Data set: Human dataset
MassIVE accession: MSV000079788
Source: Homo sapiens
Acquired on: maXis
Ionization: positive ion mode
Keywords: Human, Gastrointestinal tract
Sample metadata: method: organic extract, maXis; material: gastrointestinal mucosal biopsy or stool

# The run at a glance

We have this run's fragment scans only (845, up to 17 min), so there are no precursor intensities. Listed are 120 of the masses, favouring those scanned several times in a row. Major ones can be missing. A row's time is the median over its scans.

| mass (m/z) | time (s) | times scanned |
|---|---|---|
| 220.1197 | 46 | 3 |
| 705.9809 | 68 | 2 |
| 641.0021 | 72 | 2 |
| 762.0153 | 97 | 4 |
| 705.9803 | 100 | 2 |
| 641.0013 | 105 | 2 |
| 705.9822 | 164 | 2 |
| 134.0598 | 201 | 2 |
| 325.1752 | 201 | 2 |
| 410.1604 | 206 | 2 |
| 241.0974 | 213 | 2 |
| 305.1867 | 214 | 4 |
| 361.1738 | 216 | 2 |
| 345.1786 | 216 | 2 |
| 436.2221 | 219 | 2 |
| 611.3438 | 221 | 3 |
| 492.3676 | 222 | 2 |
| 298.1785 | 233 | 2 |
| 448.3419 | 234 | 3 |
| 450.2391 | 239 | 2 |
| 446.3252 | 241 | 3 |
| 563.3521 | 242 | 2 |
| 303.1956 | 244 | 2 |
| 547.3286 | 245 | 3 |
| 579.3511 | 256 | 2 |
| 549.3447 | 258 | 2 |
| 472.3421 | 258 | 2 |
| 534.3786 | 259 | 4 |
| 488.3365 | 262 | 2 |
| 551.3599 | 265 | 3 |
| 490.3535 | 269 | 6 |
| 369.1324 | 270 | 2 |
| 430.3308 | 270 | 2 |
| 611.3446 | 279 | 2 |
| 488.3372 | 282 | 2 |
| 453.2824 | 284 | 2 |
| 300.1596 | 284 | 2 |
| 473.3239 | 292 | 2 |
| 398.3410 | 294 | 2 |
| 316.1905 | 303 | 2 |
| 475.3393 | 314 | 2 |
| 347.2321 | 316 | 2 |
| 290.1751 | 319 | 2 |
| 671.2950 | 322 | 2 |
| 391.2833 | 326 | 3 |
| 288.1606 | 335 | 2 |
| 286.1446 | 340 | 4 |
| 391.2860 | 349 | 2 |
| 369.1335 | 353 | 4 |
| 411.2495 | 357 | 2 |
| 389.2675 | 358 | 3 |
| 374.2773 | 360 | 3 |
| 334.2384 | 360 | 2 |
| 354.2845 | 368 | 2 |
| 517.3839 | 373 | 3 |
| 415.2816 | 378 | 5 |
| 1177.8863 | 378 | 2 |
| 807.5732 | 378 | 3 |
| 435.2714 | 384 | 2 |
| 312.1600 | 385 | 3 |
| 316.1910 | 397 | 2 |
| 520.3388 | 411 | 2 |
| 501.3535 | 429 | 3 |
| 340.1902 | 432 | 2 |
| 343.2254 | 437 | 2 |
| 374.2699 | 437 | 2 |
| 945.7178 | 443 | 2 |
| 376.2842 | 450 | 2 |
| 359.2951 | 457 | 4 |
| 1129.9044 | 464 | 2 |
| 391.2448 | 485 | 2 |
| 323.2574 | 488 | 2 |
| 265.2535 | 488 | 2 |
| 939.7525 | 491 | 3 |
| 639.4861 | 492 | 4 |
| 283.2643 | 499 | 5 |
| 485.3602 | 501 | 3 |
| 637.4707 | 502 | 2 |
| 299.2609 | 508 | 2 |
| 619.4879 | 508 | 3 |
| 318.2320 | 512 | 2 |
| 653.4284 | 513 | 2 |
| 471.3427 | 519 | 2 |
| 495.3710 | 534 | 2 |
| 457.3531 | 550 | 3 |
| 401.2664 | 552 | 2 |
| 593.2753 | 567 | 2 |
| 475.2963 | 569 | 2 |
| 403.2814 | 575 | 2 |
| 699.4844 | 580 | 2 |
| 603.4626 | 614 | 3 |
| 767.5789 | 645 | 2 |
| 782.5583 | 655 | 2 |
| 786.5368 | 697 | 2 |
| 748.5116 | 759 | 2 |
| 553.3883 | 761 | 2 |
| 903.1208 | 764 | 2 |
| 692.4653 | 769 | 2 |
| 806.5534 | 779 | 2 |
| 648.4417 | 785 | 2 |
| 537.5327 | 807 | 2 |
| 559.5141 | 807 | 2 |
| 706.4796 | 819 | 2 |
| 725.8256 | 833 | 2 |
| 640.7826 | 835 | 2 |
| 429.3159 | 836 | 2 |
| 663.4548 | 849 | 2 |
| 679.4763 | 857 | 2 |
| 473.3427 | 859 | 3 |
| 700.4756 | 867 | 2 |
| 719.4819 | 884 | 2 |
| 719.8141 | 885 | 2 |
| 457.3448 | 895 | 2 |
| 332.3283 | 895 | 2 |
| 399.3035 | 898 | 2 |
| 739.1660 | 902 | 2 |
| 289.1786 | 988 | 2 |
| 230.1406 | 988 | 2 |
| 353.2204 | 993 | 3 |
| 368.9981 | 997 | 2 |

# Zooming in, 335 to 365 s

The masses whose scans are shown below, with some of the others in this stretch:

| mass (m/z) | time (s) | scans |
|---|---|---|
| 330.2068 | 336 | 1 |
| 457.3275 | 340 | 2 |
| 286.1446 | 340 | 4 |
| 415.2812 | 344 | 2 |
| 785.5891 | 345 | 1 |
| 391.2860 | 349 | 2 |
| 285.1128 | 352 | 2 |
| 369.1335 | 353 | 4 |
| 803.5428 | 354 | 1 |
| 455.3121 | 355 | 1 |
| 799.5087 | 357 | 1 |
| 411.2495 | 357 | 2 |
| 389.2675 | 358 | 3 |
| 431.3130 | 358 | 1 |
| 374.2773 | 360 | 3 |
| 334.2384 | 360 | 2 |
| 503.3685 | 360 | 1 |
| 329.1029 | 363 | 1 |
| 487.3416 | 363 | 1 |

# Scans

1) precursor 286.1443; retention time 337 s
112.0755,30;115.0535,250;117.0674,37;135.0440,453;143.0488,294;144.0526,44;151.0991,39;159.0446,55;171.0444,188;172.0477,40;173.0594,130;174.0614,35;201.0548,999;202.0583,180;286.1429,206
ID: Formula C17H19NO3, ion [M+H]+. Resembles Piperine (O=C(C=CC=Cc1ccc2c(c1)OCO2)N1CCCCC1) but not peak for peak; possibly an isomer. Belongs to Alkaloids and derivatives.
Peak assignments: m/z 112.0755 C6H10NO+; m/z 115.0535 C9H7+; m/z 135.0440 C8H7O2+; m/z 143.0488 C10H7O+; m/z 159.0446 C10H7O2+; m/z 171.0444 C11H7O2+; m/z 173.0594 C11H9O2+; m/z 201.0548 C12H9O3+; m/z 286.1429 C17H20NO3+ precursor

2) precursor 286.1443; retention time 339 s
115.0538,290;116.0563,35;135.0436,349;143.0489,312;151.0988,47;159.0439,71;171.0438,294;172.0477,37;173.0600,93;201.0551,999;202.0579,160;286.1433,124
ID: Neutral formula C17H19NO3 ([M+H]+); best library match Piperine, SMILES C(C=Cc1ccc2c(c1)OCO2)=CC(=O)N1CCCCC1. Compound class: Alkaloids and derivatives.
Peak assignments: m/z 115.0538 C9H7+; m/z 135.0436 C8H7O2+; m/z 143.0489 C10H7O+; m/z 159.0439 C10H7O2+; m/z 171.0438 C11H7O2+; m/z 173.0600 C11H9O2+ from *C=CC=Cc1ccc2c(c1)OCO2; m/z 201.0551 C12H9O3+ from *C(=O)C=CC=Cc1ccc2c(c1)OCO2; m/z 286.1433 C17H20NO3+ precursor

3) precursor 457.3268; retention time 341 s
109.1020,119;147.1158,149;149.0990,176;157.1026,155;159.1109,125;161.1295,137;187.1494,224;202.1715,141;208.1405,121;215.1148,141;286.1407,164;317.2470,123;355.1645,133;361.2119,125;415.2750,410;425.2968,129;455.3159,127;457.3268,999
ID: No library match. No formula scored well. By mass alone: 109.1020 C8H13+.

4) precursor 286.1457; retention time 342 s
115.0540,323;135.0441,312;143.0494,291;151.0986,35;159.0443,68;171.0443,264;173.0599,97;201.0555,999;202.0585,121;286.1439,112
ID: [M+H]+, C17H19NO3, O=C(C=CC=Cc1ccc2c(c1)OCO2)N1CCCCC1, Piperine [level 2].
Peak assignments: m/z 115.0540 C9H7+; m/z 135.0441 C8H7O2+; m/z 143.0494 C10H7O+; m/z 159.0443 C10H7O2+; m/z 171.0443 C11H7O2+; m/z 173.0599 C11H9O2+ from *C=CC=Cc1ccc2c(c1)OCO2; m/z 201.0555 C12H9O3+ from *C(=O)C=CC=Cc1ccc2c(c1)OCO2; m/z 286.1439 C17H20NO3+ precursor

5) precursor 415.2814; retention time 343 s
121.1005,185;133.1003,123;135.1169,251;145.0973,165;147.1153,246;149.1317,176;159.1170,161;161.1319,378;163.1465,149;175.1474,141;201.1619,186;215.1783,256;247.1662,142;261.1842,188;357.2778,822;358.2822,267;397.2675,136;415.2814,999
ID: Likely ChenoDeoxyCholic acid, CC(CCC(=O)O)C1CCC2C3C(O)CC4CC(O)CCC4(C)C3CCC12C or a close isomer (C24H40O4, [M+Na]+). Likely class: Steroids and steroid derivatives.
Peak assignments: m/z 121.1005 C9H13+; m/z 133.1003 C10H13+; m/z 135.1169 C10H15+; m/z 149.1317 C11H17+; m/z 159.1170 C12H15+; m/z 161.1319 C12H17+; m/z 175.1474 C13H19+; m/z 247.1662 C14H24NaO2+; m/z 397.2675 C24H38NaO3+; m/z 415.2814 C24H40NaO4+ precursor

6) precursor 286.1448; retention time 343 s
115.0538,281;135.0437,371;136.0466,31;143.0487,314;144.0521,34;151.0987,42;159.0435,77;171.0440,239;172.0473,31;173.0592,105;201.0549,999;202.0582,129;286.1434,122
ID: Piperine, C17H19NO3, [M+H]+, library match (level 2). SMILES C(C=CC(=O)N1CCCCC1)=Cc1ccc2c(c1)OCO2. (Alkaloids and derivatives).
Peak assignments: m/z 115.0538 C9H7+; m/z 135.0437 C8H7O2+; m/z 143.0487 C10H7O+; m/z 159.0435 C10H7O2+; m/z 171.0440 C11H7O2+; m/z 173.0592 C11H9O2+ from *C=CC=Cc1ccc2c(c1)OCO2; m/z 201.0549 C12H9O3+ from *C(=O)C=CC=Cc1ccc2c(c1)OCO2; m/z 286.1434 C17H20NO3+ precursor

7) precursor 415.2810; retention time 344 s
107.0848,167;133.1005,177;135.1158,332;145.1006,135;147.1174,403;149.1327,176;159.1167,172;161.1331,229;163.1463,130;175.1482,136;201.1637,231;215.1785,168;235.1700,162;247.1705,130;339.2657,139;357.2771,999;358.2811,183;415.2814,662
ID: Likely ChenoDeoxyCholic acid, CC(CCC(=O)O)C1CCC2C3C(O)CC4CC(O)CCC4(C)C3CCC12C or a close isomer (C24H40O4, [M+Na]+).
Peak assignments: m/z 107.0848 C8H11+; m/z 133.1005 C10H13+; m/z 145.1006 C11H13+; m/z 147.1174 C11H15+; m/z 149.1327 C11H17+; m/z 159.1167 C12H15+; m/z 161.1331 C12H17+; m/z 175.1482 C13H19+; m/z 201.1637 C15H21+; m/z 235.1700 C15H23O2+; m/z 247.1705 C16H23O2+; m/z 415.2814 C24H40NaO4+ precursor

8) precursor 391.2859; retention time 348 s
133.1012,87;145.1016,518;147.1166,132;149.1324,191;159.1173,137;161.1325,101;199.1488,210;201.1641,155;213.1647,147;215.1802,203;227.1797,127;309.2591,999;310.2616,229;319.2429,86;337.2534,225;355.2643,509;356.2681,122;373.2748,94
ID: 12-Ketolithocholic acid, C24H38O4, [M+H]+, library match (level 2). SMILES CC(CCC(=O)O)C1CCC2C3CCC4CC(O)CCC4(C)C3CC(=O)C12C.
Peak assignments: m/z 133.1012 C10H13+; m/z 145.1016 C11H13+; m/z 147.1166 C11H15+; m/z 149.1324 C11H17+; m/z 159.1173 C12H15+; m/z 161.1325 C12H17+; m/z 199.1488 C15H19+; m/z 201.1641 C15H21+; m/z 213.1647 C16H21+; m/z 215.1802 C16H23+; m/z 227.1797 C17H23+; m/z 309.2591 C23H33+; m/z 319.2429 C24H31+; m/z 337.2534 C24H33O+; m/z 355.2643 C24H35O2+; m/z 373.2748 C24H37O3+

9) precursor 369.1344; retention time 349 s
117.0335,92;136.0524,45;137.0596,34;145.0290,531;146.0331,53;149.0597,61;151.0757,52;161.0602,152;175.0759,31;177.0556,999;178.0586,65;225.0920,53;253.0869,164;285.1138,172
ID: Level 2: curcumin | C21H20O6 | [M+H]+ | C(=CC(=O)CC(=O)C=Cc1ccc(O)c(OC)c1)c1ccc(O)c(OC)c1 Alternative with the same formula: COc1cc(C=CC(=O)C=C(O)C=Cc2ccc(O)c(OC)c2)ccc1O. Class: Phenylpropanoids and polyketides > Diarylheptanoids.
Peak assignments: m/z 117.0335 C8H5O+; m/z 137.0596 C8H9O2+; m/z 145.0290 C9H5O2+; m/z 149.0597 C9H9O2+; m/z 151.0757 C9H11O2+; m/z 161.0602 C10H9O2+; m/z 175.0759 C11H11O2+; m/z 177.0556 C10H9O3+; m/z 225.0920 C15H13O2+; m/z 253.0869 C16H13O3+; m/z 285.1138 C17H17O4+

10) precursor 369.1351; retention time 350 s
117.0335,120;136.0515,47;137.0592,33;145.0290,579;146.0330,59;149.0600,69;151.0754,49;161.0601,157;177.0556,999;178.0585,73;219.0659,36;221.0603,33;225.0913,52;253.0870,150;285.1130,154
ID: C21H20O6, seen as [M+H]+. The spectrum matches curcumin, COc1cc(C=CC(=O)CC(=O)C=Cc2ccc(O)c(OC)c2)ccc1O (MSI level 2). Alternative with the same formula: COc1cc(C=CC(=O)C=C(O)C=Cc2ccc(O)c(OC)c2)ccc1O. Class: Phenylpropanoids and polyketides > Diarylheptanoids.
Peak assignments: m/z 117.0335 C8H5O+; m/z 137.0592 C8H9O2+; m/z 145.0290 C9H5O2+; m/z 149.0600 C9H9O2+; m/z 151.0754 C9H11O2+; m/z 161.0601 C10H9O2+; m/z 177.0556 C10H9O3+; m/z 219.0659 C12H11O4+; m/z 221.0603 C15H9O2+; m/z 225.0913 C15H13O2+; m/z 253.0870 C16H13O3+; m/z 285.1130 C17H17O4+

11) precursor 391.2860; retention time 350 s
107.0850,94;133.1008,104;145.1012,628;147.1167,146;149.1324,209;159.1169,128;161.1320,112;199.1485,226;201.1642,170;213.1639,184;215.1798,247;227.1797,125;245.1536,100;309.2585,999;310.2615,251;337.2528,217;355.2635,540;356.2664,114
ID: [M+H]+, C24H38O4, CC(CCC(=O)O)C1CCC2C3CCC4CC(O)CCC4(C)C3CC(=O)C12C, 12-Ketolithocholic acid [level 2]. Compound class: Steroids and steroid derivatives.
Peak assignments: m/z 107.0850 C8H11+; m/z 133.1008 C10H13+; m/z 145.1012 C11H13+; m/z 147.1167 C11H15+; m/z 149.1324 C11H17+; m/z 159.1169 C12H15+; m/z 161.1320 C12H17+; m/z 199.1485 C15H19+; m/z 201.1642 C15H21+; m/z 213.1639 C16H21+; m/z 215.1798 C16H23+; m/z 227.1797 C17H23+; m/z 245.1536 C16H21O2+; m/z 309.2585 C23H33+; m/z 337.2528 C24H33O+; m/z 355.2635 C24H35O2+

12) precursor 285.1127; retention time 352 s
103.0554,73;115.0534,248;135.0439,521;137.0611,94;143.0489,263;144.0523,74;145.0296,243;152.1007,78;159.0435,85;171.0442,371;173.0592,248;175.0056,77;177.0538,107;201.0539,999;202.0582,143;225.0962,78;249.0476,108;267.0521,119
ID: Ion formula probably C17H17O4+.
Peak assignments: m/z 103.0554 C8H7+; m/z 115.0534 C9H7+; m/z 135.0439 C8H7O2+; m/z 137.0611 C8H9O2+; m/z 143.0489 C10H7O+; m/z 145.0296 C9H5O2+; m/z 159.0435 C10H7O2+; m/z 171.0442 C11H7O2+; m/z 173.0592 C11H9O2+; m/z 177.0538 C10H9O3+; m/z 201.0539 C12H9O3+

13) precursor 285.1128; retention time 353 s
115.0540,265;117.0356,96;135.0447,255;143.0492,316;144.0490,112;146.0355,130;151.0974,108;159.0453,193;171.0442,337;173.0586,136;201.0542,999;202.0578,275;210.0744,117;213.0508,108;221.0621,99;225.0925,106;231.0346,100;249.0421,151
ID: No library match. No formula scored well. Precursor loses C2H4O2 to 225.0925.

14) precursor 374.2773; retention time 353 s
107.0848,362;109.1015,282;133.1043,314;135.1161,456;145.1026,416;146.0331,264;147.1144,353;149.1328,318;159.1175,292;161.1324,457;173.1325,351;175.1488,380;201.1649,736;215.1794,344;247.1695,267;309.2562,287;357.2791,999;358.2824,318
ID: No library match. No formula scored well. By mass alone: 173.1325 C13H17+, 161.1324 C12H17+, 159.1175 C12H15+, 149.1328 C11H17+, 109.1015 C8H13+.

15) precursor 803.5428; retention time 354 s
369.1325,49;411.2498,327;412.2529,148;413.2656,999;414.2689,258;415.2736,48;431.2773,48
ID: Composition C48H76NaO8+; not identified further.

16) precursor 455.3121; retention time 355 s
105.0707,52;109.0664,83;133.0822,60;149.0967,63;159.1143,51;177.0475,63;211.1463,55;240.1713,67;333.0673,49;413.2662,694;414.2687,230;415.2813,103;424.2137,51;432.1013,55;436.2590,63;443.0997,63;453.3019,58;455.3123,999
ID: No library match. No formula scored well. Precursor loses C3H6 to 413.2662.

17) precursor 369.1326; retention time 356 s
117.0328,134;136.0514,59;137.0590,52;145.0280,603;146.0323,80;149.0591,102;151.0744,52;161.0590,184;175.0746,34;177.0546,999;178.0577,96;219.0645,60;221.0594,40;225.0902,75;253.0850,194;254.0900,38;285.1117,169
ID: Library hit: curcumin; C21H20O6; [M+H]+; COc1cc(C=CC(=O)CC(=O)C=Cc2ccc(O)c(OC)c2)ccc1O. Alternative with the same formula: COc1cc(C=CC(=O)C=C(O)C=Cc2ccc(O)c(OC)c2)ccc1O.
Peak assignments: m/z 117.0328 C8H5O+; m/z 137.0590 C8H9O2+; m/z 145.0280 C9H5O2+; m/z 149.0591 C9H9O2+; m/z 151.0744 C9H11O2+; m/z 161.0590 C10H9O2+; m/z 175.0746 C11H11O2+; m/z 177.0546 C10H9O3+; m/z 219.0645 C12H11O4+; m/z 221.0594 C15H9O2+; m/z 225.0902 C15H13O2+; m/z 253.0850 C16H13O3+; m/z 285.1117 C17H17O4+

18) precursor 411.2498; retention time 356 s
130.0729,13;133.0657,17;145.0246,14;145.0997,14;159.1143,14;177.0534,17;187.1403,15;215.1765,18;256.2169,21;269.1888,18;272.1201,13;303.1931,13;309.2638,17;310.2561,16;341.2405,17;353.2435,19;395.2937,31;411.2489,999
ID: Composition C24H36NaO4+; not identified further. Another ion of the same compound would help confirm this.

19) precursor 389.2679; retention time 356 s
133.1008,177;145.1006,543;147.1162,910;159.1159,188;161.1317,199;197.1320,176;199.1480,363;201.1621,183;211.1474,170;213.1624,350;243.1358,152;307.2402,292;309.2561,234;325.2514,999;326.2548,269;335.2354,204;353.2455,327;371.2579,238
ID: Composition C24H37O4+; not identified further. Likely class: Steroids and steroid derivatives.
Peak assignments: m/z 133.1008 C10H13+; m/z 145.1006 C11H13+; m/z 147.1162 C11H15+; m/z 159.1159 C12H15+; m/z 161.1317 C12H17+; m/z 197.1320 C15H17+; m/z 199.1480 C15H19+; m/z 201.1621 C15H21+; m/z 211.1474 C16H19+; m/z 213.1624 C16H21+; m/z 243.1358 C16H19O2+; m/z 307.2402 C23H31+; m/z 309.2561 C23H33+; m/z 325.2514 C23H33O+; m/z 335.2354 C24H31O+; m/z 353.2455 C24H33O2+; m/z 371.2579 C24H35O3+

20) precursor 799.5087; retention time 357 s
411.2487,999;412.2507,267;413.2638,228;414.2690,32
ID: Ion formula probably C48H72NaO8+. Likely class: Steroids and steroid derivatives.
Peak assignments: m/z 413.2638 C24H38NaO4+

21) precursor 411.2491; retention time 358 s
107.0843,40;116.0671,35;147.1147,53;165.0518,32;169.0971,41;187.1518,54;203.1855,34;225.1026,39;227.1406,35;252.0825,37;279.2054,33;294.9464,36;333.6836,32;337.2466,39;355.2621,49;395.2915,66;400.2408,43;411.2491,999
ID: Composition C24H36NaO4+; not identified further. Another ion of the same compound would help confirm this.

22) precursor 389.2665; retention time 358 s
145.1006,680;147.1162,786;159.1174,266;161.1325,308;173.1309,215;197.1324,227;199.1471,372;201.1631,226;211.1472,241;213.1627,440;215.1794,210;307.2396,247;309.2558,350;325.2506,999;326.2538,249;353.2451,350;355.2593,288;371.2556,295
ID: Composition C24H37O4+; not identified further. Likely class: Steroids and steroid derivatives. This scan alone may not settle the call.
Peak assignments: m/z 145.1006 C11H13+; m/z 147.1162 C11H15+; m/z 159.1174 C12H15+; m/z 161.1325 C12H17+; m/z 173.1309 C13H17+; m/z 197.1324 C15H17+; m/z 199.1471 C15H19+; m/z 201.1631 C15H21+; m/z 211.1472 C16H19+; m/z 213.1627 C16H21+; m/z 215.1794 C16H23+; m/z 307.2396 C23H31+; m/z 309.2558 C23H33+; m/z 325.2506 C23H33O+; m/z 353.2451 C24H33O2+; m/z 371.2556 C24H35O3+

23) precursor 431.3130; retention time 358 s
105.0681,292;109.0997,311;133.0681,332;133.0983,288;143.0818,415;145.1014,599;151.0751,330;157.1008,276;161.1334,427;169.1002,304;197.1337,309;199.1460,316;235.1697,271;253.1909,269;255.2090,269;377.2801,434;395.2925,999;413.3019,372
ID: Precursor ion composition C27H43O4+; no structure assigned.
Peak assignments: m/z 105.0681 C8H9+; m/z 109.0997 C8H13+; m/z 145.1014 C11H13+; m/z 151.0751 C9H11O2+; m/z 157.1008 C12H13+; m/z 161.1334 C12H17+; m/z 169.1002 C13H13+; m/z 197.1337 C15H17+; m/z 199.1460 C15H19+; m/z 235.1697 C15H23O2+; m/z 255.2090 C19H27+; m/z 377.2801 C27H37O+; m/z 395.2925 C27H39O2+; m/z 413.3019 C27H41O3+

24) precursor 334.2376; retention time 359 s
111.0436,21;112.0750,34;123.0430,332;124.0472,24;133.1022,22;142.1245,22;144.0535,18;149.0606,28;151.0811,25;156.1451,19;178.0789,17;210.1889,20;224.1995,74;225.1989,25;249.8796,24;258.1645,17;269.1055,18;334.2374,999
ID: Ion formula probably C20H32NO3+.
Peak assignments: m/z 111.0436 C6H7O2+; m/z 112.0750 C6H10NO+; m/z 123.0430 C7H7O2+; m/z 133.1022 C10H13+; m/z 149.0606 C9H9O2+; m/z 224.1995 C14H26NO+; m/z 334.2374 C20H32NO3+ precursor

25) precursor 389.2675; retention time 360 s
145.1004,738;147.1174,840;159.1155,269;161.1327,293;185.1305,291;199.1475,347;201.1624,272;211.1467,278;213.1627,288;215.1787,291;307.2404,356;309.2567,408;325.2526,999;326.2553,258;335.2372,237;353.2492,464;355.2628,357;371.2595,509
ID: Composition C24H37O4+; not identified further. Likely class: Steroids and steroid derivatives.
Peak assignments: m/z 145.1004 C11H13+; m/z 147.1174 C11H15+; m/z 159.1155 C12H15+; m/z 161.1327 C12H17+; m/z 185.1305 C14H17+; m/z 199.1475 C15H19+; m/z 201.1624 C15H21+; m/z 211.1467 C16H19+; m/z 213.1627 C16H21+; m/z 215.1787 C16H23+; m/z 307.2404 C23H31+; m/z 309.2567 C23H33+; m/z 325.2526 C23H33O+; m/z 335.2372 C24H31O+; m/z 353.2492 C24H33O2+; m/z 371.2595 C24H35O3+

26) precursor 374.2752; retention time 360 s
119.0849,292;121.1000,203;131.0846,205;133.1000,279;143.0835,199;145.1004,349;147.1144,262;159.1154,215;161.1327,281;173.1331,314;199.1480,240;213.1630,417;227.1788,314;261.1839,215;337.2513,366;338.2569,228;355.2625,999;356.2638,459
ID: Ion formula probably C24H37O3+. What was isolated is the M+1 isotope of that ion.

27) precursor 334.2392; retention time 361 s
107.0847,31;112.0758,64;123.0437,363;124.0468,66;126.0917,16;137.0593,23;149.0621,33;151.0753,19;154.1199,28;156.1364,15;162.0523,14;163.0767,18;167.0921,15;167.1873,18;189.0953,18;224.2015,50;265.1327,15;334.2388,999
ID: Ion formula probably C20H32NO3+.
Peak assignments: m/z 107.0847 C8H11+; m/z 112.0758 C6H10NO+; m/z 123.0437 C7H7O2+; m/z 126.0917 C7H12NO+; m/z 137.0593 C8H9O2+; m/z 151.0753 C9H11O2+; m/z 163.0767 C10H11O2+; m/z 224.2015 C14H26NO+; m/z 334.2388 C20H32NO3+ precursor

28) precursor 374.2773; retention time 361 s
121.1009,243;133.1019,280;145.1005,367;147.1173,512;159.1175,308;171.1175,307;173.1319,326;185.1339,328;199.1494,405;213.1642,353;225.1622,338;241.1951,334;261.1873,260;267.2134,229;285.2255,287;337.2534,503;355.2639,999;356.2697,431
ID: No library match. Ranked ion formulas (unconfirmed): C22H36N3O2+, score 0.23. By mass alone: 159.1175 C12H15+, 147.1173 C11H15+, 133.1019 C10H13+.

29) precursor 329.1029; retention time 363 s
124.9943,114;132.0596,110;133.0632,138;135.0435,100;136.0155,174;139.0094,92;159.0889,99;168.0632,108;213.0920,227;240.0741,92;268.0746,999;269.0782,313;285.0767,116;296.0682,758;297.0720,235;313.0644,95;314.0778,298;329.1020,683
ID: C18H17O6+; most likely C18H16O6 as [M+H]+. No structure assigned.
Peak assignments: m/z 133.0632 C9H9O+; m/z 135.0435 C8H7O2+; m/z 213.0920 C14H13O2+; m/z 285.0767 C16H13O5+; m/z 329.1020 C18H17O6+ precursor
Ranked candidates for C18H16O6 [M+H]+: COc1ccc2c(=O)c(O)c(-c3ccc(OC)c(OC)c3)oc2c1 0.07; COc1cc(-c2coc3c(C)c(O)c(C)c(O)c3c2=O)ccc1O 0.06; Cladrastin, COc1cc2c(=O)c(-c3ccc(OC)c(OC)c3)coc2cc1O 0.03; something else 0.84

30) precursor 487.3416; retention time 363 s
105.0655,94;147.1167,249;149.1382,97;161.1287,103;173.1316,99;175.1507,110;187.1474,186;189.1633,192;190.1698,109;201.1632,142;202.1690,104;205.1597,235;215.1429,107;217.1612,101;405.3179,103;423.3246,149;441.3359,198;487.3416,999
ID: Composition C30H47O5+; not identified further.
Peak assignments: m/z 147.1167 C11H15+; m/z 173.1316 C13H17+; m/z 187.1474 C14H19+; m/z 189.1633 C14H21+; m/z 201.1632 C15H21+; m/z 205.1597 C14H21O+; m/z 215.1429 C15H19O+; m/z 405.3179 C29H41O+; m/z 423.3246 C29H43O2+; m/z 441.3359 C29H45O3+; m/z 487.3416 C30H47O5+ precursor

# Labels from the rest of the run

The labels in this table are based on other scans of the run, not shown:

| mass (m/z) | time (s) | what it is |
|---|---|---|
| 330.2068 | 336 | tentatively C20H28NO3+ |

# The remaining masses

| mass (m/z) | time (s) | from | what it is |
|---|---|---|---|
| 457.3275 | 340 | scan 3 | not assigned |
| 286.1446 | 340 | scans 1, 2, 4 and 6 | putatively Piperine, C17H19NO3 [M+H]+ |
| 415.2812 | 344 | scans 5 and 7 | likely ChenoDeoxyCholic acid or an isomer, C24H40O4 [M+Na]+ |
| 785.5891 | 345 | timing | probably [2M+H]+ of the molecule that gives 415.2812 (likely ChenoDeoxyCholic acid or an isomer) |
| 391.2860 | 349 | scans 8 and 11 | putatively 12-Ketolithocholic acid, C24H38O4 [M+H]+ |
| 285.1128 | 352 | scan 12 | tentatively C17H17O4+ |
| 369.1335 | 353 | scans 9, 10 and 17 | putatively curcumin or an isomer, C21H20O6 [M+H]+ |
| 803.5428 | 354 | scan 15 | C48H76NaO8+ |
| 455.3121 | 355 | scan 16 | not assigned |
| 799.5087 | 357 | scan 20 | tentatively C48H72NaO8+ |
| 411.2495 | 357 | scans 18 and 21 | probably C24H36NaO4+ |
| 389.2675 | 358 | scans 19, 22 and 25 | C24H37O4+ |
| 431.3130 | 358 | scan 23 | C27H43O4+ |
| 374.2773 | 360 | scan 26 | perhaps an isotope peak of C24H37O3+ |
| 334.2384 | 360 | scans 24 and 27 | tentatively C20H32NO3+ |
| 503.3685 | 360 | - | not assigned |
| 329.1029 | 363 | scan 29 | probably C18H16O6 [M+H]+ |
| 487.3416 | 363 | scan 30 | C30H47O5+ |

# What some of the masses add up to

- At 344 s, 2 masses probably come from one molecule, likely ChenoDeoxyCholic acid or an isomer (C24H40O4): 415.2812 [M+Na]+ and 785.5891 [2M+H]+.